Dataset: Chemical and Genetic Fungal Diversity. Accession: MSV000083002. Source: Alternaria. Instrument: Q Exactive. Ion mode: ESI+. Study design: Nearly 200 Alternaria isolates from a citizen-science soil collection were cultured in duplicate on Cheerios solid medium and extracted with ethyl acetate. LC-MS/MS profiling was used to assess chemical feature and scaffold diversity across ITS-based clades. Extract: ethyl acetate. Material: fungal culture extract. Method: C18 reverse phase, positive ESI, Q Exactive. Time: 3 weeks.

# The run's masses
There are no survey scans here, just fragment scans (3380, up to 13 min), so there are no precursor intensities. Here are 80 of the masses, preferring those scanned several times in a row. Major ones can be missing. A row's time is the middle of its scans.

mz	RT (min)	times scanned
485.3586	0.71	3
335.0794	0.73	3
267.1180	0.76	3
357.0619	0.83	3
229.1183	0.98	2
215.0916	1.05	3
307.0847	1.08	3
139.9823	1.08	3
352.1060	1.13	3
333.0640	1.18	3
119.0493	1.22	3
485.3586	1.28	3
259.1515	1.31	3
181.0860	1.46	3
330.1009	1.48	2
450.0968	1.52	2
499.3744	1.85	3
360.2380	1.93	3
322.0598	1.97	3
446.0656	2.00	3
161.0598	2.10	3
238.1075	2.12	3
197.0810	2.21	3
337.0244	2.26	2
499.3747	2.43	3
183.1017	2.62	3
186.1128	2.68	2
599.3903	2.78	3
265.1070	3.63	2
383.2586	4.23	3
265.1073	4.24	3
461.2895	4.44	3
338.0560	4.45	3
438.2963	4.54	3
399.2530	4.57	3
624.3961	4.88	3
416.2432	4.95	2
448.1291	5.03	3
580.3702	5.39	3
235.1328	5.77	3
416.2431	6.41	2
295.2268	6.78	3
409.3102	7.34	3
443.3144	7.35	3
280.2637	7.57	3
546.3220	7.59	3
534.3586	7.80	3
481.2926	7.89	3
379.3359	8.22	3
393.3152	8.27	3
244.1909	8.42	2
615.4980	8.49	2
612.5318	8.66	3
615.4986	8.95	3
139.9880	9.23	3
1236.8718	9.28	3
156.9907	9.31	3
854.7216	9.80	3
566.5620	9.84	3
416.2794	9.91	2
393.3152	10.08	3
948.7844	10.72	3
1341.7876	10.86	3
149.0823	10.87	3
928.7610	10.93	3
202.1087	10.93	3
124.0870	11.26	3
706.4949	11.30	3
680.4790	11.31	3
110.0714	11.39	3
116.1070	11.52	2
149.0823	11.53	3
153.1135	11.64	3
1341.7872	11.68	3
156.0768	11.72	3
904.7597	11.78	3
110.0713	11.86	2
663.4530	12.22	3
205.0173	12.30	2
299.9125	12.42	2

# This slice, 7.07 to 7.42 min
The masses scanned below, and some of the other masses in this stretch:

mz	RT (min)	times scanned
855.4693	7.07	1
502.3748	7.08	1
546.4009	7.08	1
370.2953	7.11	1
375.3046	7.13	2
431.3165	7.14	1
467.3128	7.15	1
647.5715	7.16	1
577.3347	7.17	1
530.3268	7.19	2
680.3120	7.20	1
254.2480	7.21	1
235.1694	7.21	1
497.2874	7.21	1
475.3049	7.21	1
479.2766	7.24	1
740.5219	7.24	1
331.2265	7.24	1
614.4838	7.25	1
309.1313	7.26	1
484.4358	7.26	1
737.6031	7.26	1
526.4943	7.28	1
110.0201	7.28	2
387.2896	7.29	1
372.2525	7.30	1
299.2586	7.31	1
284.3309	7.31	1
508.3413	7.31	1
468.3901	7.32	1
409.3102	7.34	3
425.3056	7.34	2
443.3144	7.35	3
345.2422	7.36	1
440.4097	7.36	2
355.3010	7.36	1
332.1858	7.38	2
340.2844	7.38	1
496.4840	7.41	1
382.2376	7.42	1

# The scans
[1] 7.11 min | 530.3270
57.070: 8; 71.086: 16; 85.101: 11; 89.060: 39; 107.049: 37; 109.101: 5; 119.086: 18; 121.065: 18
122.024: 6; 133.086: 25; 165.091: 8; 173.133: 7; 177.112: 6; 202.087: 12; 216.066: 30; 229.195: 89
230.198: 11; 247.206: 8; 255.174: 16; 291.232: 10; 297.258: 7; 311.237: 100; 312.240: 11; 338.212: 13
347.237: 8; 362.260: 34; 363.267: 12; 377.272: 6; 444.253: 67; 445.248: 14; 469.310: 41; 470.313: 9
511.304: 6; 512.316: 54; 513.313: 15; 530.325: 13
Ion C34H44NO4+, likely [M+H]+ of C34H43NO4; structure open. Confidence 0.95.
Annotated peaks:
- m/z 530.325 precursor
- m/z 512.316 C34H42NO3+ (H2O lost)
- m/z 469.310 C33H41O2+ (CH3NO2 lost)
- m/z 444.253 C29H34NO3+ (C5H10O lost)
- m/z 362.260 C26H34O+•
- m/z 347.237 C25H31O+
- m/z 338.212 C22H28NO2+
- m/z 311.237 C22H31O+
- m/z 297.258 C22H33+
- m/z 291.232 C19H31O2+
- m/z 255.174 C18H23O+
- m/z 247.206 C17H27O+
- m/z 229.195 C17H25+
- m/z 216.066 C12H10NO3+
- m/z 202.087 C12H12NO2+
- m/z 173.133 C13H17+
- m/z 165.091 C10H13O2+
- m/z 122.024 C6H4NO2+
- m/z 121.065 C8H9O+
- m/z 119.086 C9H11+
- m/z 109.101 C8H13+
- m/z 107.049 C7H7O+
- m/z 85.101 C6H13+
- m/z 71.086 C5H11+
- m/z 57.070 C4H9+

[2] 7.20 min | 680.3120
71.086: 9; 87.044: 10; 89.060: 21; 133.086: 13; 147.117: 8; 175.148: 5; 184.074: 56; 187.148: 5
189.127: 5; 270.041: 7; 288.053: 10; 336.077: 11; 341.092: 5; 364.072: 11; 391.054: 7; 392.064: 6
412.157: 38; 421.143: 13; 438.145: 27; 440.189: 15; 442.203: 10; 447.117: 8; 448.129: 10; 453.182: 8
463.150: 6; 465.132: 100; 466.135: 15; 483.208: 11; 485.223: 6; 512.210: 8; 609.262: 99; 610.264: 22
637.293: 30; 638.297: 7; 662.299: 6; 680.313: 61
Precursor ion composition C30H50NO16+; no structure assigned.
Annotated peaks:
- m/z 680.313 precursor
- m/z 637.293 C28H47NO15+•
- m/z 609.262 C26H43NO15+•
- m/z 485.223 C20H37O13+
- m/z 483.208 C20H35O13+
- m/z 453.182 C15H33O15+
- m/z 448.129 C14H26NO15+
- m/z 438.145 C13H28NO15+
- m/z 364.072 C9H18NO14+
- m/z 336.077 C8H18NO13+
- m/z 189.127 C13H17O+
- m/z 187.148 C14H19+
- m/z 175.148 C13H19+
- m/z 147.117 C11H15+
- m/z 133.086 C6H13O3+
- m/z 89.060 C4H9O2+
- m/z 87.044 C4H7O2+
- m/z 71.086 C5H11+

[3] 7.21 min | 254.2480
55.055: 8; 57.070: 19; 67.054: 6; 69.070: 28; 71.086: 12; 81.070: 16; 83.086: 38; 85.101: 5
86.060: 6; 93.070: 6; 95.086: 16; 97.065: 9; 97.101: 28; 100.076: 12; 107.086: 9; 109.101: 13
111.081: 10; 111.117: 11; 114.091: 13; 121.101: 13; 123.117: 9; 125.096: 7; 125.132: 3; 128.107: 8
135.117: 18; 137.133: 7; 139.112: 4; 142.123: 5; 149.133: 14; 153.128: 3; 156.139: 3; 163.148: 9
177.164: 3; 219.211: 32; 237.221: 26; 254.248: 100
Ion C16H32NO+, likely [M+H]+ of C16H31NO; structure open. Confidence 0.75. Class: Fatty Acyls.
Annotated peaks:
- m/z 254.248 precursor
- m/z 237.221 C16H29O+ (NH3 lost)
- m/z 219.211 C16H27+ (H2O + NH3 lost)
- m/z 177.164 C13H21+
- m/z 156.139 C9H18NO+ (C7H14 lost)
- m/z 153.128 C10H17O+
- m/z 142.123 C8H16NO+
- m/z 139.112 C9H15O+
- m/z 137.133 C10H17+
- m/z 135.117 C10H15+
- m/z 128.107 C7H14NO+
- m/z 125.132 C9H17+
- m/z 125.096 C8H13O+
- m/z 123.117 C9H15+
- m/z 121.101 C9H13+
- m/z 114.091 C6H12NO+
- m/z 111.117 C8H15+
- m/z 111.081 C7H11O+
- m/z 109.101 C8H13+
- m/z 107.086 C8H11+
- m/z 100.076 C5H10NO+
- m/z 97.101 C7H13+
- m/z 97.065 C6H9O+
- m/z 95.086 C7H11+
- m/z 93.070 C7H9+
- m/z 86.060 C4H8NO+
- m/z 85.101 C6H13+
- m/z 83.086 C6H11+
- m/z 81.070 C6H9+
- m/z 71.086 C5H11+
- m/z 69.070 C5H9+
- m/z 67.054 C5H7+
- m/z 57.070 C4H9+
- m/z 55.055 C4H7+

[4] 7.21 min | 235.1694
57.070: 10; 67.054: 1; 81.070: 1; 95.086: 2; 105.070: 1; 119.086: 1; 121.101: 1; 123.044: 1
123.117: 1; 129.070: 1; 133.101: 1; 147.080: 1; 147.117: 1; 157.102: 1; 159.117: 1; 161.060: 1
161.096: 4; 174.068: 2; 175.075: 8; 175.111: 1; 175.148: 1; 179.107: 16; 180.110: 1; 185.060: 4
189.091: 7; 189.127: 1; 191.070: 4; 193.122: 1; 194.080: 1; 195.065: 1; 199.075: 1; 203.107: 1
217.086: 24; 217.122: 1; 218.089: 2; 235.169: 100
Ion C15H23O2+, likely [M+H]+ of C15H22O2; structure open.

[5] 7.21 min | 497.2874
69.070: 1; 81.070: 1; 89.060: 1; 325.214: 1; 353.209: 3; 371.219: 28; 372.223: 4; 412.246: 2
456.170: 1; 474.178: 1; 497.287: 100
Ion C28H42NaO6+, likely [M+Na]+ of C28H42O6; structure open. Confidence 0.96.
Annotated peaks:
- m/z 497.287 precursor
- m/z 371.219 C21H32NaO4+
- m/z 353.209 C21H30NaO3+

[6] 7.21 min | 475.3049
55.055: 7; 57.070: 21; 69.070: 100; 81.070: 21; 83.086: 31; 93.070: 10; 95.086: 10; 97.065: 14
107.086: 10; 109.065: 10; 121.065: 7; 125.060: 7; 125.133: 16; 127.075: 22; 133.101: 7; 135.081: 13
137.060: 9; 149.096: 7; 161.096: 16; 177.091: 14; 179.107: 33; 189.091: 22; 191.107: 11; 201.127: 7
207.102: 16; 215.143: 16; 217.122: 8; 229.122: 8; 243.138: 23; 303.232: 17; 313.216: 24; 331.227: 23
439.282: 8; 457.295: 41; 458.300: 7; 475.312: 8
Elutes with scan 5, and the two masses fit one molecule, C28H42O6, as [M+Na]+ there and [M+H]+ here. That would make the ion C28H43O6+.
Annotated peaks:
- m/z 457.295 C28H41O5+ (H2O lost)
- m/z 331.227 C21H31O3+
- m/z 313.216 C21H29O2+
- m/z 303.232 C20H31O2+
- m/z 243.138 C16H19O2+
- m/z 229.122 C15H17O2+
- m/z 217.122 C14H17O2+
- m/z 215.143 C15H19O+
- m/z 207.102 C12H15O3+
- m/z 201.127 C14H17O+
- m/z 191.107 C12H15O2+
- m/z 189.091 C12H13O2+
- m/z 179.107 C11H15O2+
- m/z 177.091 C11H13O2+
- m/z 161.096 C11H13O+
- m/z 149.096 C10H13O+
- m/z 137.060 C8H9O2+
- m/z 135.081 C9H11O+
- m/z 133.101 C10H13+
- m/z 127.075 C7H11O2+
- m/z 125.133 C9H17+
- m/z 125.060 C7H9O2+
- m/z 121.065 C8H9O+
- m/z 109.065 C7H9O+
- m/z 107.086 C8H11+
- m/z 97.065 C6H9O+
- m/z 95.086 C7H11+
- m/z 93.070 C7H9+
- m/z 83.086 C6H11+
- m/z 81.070 C6H9+
- m/z 69.070 C5H9+
- m/z 57.070 C4H9+
- m/z 55.055 C4H7+

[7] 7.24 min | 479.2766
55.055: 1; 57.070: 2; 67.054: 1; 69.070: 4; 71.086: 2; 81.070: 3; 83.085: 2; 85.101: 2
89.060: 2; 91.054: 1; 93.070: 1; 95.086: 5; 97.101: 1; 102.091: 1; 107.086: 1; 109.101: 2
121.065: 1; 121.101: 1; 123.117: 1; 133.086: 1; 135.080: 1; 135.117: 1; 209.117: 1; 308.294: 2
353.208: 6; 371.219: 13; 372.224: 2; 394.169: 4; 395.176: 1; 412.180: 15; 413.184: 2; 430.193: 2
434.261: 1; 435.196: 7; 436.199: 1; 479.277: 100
Tentative composition C28H40NaO5+. A better scan would help confirm this. Confidence 0.70.
Annotated peaks:
- m/z 479.277 precursor
- m/z 371.219 C21H32NaO4+
- m/z 353.208 C21H30NaO3+
- m/z 135.117 C10H15+
- m/z 135.080 C9H11O+
- m/z 123.117 C9H15+
- m/z 121.101 C9H13+
- m/z 121.065 C8H9O+
- m/z 109.101 C8H13+
- m/z 97.101 C7H13+
- m/z 95.086 C7H11+
- m/z 93.070 C7H9+
- m/z 91.054 C7H7+
- m/z 85.101 C6H13+
- m/z 83.085 C6H11+
- m/z 81.070 C6H9+
- m/z 71.086 C5H11+
- m/z 69.070 C5H9+
- m/z 67.054 C5H7+
- m/z 57.070 C4H9+
- m/z 55.055 C4H7+

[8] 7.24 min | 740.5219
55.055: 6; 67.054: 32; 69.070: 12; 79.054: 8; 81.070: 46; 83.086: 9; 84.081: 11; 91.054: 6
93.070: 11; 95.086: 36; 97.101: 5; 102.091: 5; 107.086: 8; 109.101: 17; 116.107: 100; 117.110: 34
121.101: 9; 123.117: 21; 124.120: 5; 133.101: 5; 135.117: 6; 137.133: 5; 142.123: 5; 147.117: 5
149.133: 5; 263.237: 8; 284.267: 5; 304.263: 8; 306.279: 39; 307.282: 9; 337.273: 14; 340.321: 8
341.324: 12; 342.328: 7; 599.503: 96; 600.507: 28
Fragments are those of a phosphatidylethanolamine. Mass fits PE 36:4, C41H74NO8P, as [M+H]+.
Annotated peaks:
- m/z 599.503 C39H67O4+
- m/z 340.321 C21H42NO2+
- m/z 337.273 C21H37O3+
- m/z 306.279 C20H36NO+
- m/z 304.263 C20H34NO+
- m/z 263.237 C18H31O+
- m/z 149.133 C11H17+
- m/z 147.117 C11H15+
- m/z 142.123 C8H16NO+
- m/z 137.133 C10H17+
- m/z 135.117 C10H15+
- m/z 133.101 C10H13+
- m/z 123.117 C9H15+
- m/z 121.101 C9H13+
- m/z 116.107 C6H14NO+
- m/z 109.101 C8H13+
- m/z 107.086 C8H11+
- m/z 102.091 C5H12NO+
- m/z 97.101 C7H13+
- m/z 95.086 C7H11+
- m/z 93.070 C7H9+
- m/z 91.054 C7H7+
- m/z 84.081 C5H10N+
- m/z 83.086 C6H11+
- m/z 81.070 C6H9+
- m/z 79.054 C6H7+
- m/z 69.070 C5H9+
- m/z 67.054 C5H7+
- m/z 55.055 C4H7+

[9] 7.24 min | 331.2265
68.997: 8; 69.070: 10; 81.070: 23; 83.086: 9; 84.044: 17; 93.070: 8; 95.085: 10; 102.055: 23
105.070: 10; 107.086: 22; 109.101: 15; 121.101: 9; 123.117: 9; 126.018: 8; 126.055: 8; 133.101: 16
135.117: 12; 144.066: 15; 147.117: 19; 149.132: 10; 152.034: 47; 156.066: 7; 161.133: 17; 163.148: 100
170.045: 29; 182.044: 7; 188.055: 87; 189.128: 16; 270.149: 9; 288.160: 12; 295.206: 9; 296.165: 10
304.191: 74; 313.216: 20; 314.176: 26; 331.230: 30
The ion is C21H31O3+.

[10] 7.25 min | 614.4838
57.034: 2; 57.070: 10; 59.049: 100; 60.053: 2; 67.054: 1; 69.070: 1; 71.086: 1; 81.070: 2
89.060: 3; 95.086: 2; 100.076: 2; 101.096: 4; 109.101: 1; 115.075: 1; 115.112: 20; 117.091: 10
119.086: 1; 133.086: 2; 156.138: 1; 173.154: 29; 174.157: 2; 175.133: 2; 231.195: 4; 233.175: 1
Ion C31H68NO10+, likely [M+NH4]+ of C31H64O10; structure open. Confidence 0.95. Class: Organooxygen compounds.
Annotated peaks:
- m/z 173.154 C10H21O2+
- m/z 117.091 C6H13O2+
- m/z 115.112 C7H15O+
- m/z 59.049 C3H7O+
- m/z 57.070 C4H9+
Possible structures for C31H64O10 [M+NH4]+ (probability):
- CCCCOCC(C)OCC(C)OCC(C)OCC(C)OCC(C)OCC(C)OCC(C)OCC(C)OCC(C)O: 0.46
- CCCCOC(C)COC(C)COC(C)COC(C)COC(C)COC(C)COC(C)COC(C)COC(C)CO: 0.09
- none of these: 0.45

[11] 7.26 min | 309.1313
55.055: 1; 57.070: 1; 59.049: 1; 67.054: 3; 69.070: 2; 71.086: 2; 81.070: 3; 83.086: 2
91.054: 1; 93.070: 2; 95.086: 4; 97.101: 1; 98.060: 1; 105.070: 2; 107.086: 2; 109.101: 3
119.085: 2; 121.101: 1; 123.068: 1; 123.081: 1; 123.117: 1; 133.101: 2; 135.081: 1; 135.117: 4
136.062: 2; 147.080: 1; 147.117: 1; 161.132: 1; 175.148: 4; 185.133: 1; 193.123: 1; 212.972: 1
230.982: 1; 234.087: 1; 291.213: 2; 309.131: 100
Tentative composition C14H22NaO6+. A better scan would help confirm this. Confidence 0.73.
Annotated peaks:
- m/z 309.131 precursor
- m/z 234.087 C11H15NaO4+•
- m/z 193.123 C12H17O2+
- m/z 161.132 C12H17+
- m/z 147.117 C11H15+
- m/z 147.080 C10H11O+
- m/z 135.117 C10H15+
- m/z 135.081 C9H11O+
- m/z 133.101 C10H13+
- m/z 123.117 C9H15+
- m/z 123.081 C8H11O+
- m/z 121.101 C9H13+
- m/z 119.085 C9H11+
- m/z 109.101 C8H13+
- m/z 107.086 C8H11+
- m/z 105.070 C8H9+
- m/z 97.101 C7H13+
- m/z 95.086 C7H11+
- m/z 93.070 C7H9+
- m/z 91.054 C7H7+
- m/z 83.086 C6H11+
- m/z 81.070 C6H9+
- m/z 71.086 C5H11+
- m/z 69.070 C5H9+
- m/z 67.054 C5H7+
- m/z 59.049 C3H7O+
- m/z 57.070 C4H9+
- m/z 55.055 C4H7+

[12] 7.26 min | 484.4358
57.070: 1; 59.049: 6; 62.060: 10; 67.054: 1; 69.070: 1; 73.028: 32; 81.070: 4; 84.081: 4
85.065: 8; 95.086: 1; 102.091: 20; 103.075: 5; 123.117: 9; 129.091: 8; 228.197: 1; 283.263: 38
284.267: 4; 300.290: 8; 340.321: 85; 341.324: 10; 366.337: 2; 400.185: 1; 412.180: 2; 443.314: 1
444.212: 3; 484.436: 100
Tentative composition C29H58NO4+. Confidence 0.88.
Annotated peaks:
- m/z 484.436 precursor
- m/z 340.321 C21H42NO2+
- m/z 300.290 C18H38NO2+
- m/z 283.263 C18H35O2+
- m/z 129.091 C7H13O2+
- m/z 123.117 C9H15+
- m/z 103.075 C5H11O2+
- m/z 102.091 C5H12NO+
- m/z 85.065 C5H9O+
- m/z 84.081 C5H10N+
- m/z 81.070 C6H9+
- m/z 73.028 C3H5O2+
- m/z 62.060 C2H8NO+
- m/z 59.049 C3H7O+

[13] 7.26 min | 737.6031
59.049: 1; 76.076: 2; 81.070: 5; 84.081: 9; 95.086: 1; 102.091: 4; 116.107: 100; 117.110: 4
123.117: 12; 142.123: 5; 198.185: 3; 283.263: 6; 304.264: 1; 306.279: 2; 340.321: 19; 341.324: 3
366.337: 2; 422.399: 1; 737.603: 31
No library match. Ranked ion formulas (unconfirmed): C43H81N2O7+ 0.77. Under C43H81N2O7+: peaks explained: 340.321 C21H42NO2+, 283.263 C18H35O2+, 142.123 C8H16NO+, 123.117 C9H15+, 116.107 C6H14NO+, 84.081 C5H10N+, 81.070 C6H9+.

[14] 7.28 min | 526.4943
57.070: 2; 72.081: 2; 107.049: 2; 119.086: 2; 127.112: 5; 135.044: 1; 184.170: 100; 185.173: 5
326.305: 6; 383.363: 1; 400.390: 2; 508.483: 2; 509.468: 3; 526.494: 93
Ion C31H64N3O3+, likely [M+H]+ of C31H63N3O3; structure open. Confidence 0.70.
Annotated peaks:
- m/z 526.494 precursor
- m/z 326.305 C20H40NO2+
- m/z 184.170 C11H22NO+
- m/z 127.112 C8H15O+
Possible structures for C31H63N3O3 [M+H]+ (probability):
- CCCCCCCC(=O)NCCCNCCCCNC(=O)CCCCCCCCCCCCCCCO (in silico): 0.06
- CCCCCCCCCCCCCC(O)CC(=O)NCCCCNCCCNC(=O)CCCCCCC (in silico): 0.04
- none of these: 0.90

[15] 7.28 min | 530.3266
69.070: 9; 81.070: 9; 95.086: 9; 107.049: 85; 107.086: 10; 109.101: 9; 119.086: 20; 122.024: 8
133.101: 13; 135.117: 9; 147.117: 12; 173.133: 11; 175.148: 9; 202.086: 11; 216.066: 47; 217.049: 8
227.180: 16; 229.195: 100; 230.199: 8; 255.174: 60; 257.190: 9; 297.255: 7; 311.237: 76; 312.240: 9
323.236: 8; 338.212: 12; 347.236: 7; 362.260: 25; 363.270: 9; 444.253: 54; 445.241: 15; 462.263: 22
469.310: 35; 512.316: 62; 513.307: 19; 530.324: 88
The ion is C34H44NO4+. Confidence 0.99.
Annotated peaks:
- m/z 530.324 precursor
- m/z 512.316 C34H42NO3+ (H2O lost)
- m/z 469.310 C33H41O2+ (CH3NO2 lost)
- m/z 462.263 C29H36NO4+ (C5H8 lost)
- m/z 444.253 C29H34NO3+ (C5H10O lost)
- m/z 362.260 C26H34O+•
- m/z 347.236 C25H31O+
- m/z 338.212 C22H28NO2+
- m/z 323.236 C23H31O+
- m/z 311.237 C22H31O+
- m/z 257.190 C18H25O+
- m/z 255.174 C18H23O+
- m/z 229.195 C17H25+
- m/z 227.180 C17H23+
- m/z 217.049 C12H9O4+
- m/z 216.066 C12H10NO3+
- m/z 202.086 C12H12NO2+
- m/z 175.148 C13H19+
- m/z 173.133 C13H17+
- m/z 147.117 C11H15+
- m/z 135.117 C10H15+
- m/z 133.101 C10H13+
- m/z 122.024 C6H4NO2+
- m/z 119.086 C9H11+
- m/z 109.101 C8H13+
- m/z 107.086 C8H11+
- m/z 107.049 C7H7O+
- m/z 95.086 C7H11+
- m/z 81.070 C6H9+
- m/z 69.070 C5H9+

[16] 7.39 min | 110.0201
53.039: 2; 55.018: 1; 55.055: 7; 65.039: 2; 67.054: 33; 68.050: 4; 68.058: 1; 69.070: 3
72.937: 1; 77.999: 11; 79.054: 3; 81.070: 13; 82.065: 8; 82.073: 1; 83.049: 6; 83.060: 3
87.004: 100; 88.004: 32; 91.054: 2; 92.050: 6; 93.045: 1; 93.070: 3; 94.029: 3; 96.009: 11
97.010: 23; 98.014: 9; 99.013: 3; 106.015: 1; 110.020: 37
Likely inorganic or metal-containing ion. A better scan would help confirm this. Confidence 0.89.

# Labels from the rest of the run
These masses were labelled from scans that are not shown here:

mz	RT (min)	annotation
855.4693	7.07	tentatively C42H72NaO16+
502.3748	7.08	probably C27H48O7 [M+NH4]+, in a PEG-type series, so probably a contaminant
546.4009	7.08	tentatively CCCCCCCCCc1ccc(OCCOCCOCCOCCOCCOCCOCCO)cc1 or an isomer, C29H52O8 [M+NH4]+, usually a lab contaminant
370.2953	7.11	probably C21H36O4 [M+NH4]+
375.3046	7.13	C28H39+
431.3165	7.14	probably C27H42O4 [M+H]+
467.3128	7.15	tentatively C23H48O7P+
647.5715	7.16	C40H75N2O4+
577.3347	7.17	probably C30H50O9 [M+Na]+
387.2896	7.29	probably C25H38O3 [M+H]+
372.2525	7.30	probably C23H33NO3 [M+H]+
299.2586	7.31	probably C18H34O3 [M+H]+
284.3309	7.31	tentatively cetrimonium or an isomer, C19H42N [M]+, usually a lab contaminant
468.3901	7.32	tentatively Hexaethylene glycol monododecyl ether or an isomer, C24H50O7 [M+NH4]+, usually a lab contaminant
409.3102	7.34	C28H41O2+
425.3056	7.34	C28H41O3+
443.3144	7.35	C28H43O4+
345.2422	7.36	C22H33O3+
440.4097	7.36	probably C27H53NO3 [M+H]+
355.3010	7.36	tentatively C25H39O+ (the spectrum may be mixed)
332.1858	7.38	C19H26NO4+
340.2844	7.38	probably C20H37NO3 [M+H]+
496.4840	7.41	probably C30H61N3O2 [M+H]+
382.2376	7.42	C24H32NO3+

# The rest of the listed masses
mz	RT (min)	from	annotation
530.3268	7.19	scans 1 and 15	probably C34H43NO4 [M+H]+
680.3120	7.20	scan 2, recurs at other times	C30H50NO16+ (perhaps background, or a peak's tail)
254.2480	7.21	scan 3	probably C16H31NO [M+H]+
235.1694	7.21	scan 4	probably C15H22O2 [M+H]+
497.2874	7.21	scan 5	probably C28H42O6 [M+Na]+
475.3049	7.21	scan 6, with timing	probably [M+H]+ of the molecule that gives 497.2874 (C28H42O6)
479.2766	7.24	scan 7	tentatively C28H40NaO5+
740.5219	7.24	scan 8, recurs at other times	PE 36:4, C41H74NO8P [M+H]+ (perhaps background, or a peak's tail)
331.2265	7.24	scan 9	probably C21H31O3+
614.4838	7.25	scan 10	probably C31H64O10 [M+NH4]+
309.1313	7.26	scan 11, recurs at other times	tentatively C14H22NaO6+ (perhaps background, or a peak's tail)
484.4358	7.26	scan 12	tentatively C29H58NO4+
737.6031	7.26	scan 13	unknown
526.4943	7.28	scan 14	probably C31H63N3O3 [M+H]+
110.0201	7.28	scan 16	probably an inorganic or metal-containing ion
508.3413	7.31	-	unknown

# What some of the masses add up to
- At 7.21 min, 2 masses probably come from one molecule, C28H42O6: 497.2874 [M+Na]+ and 475.3049 [M+H]+.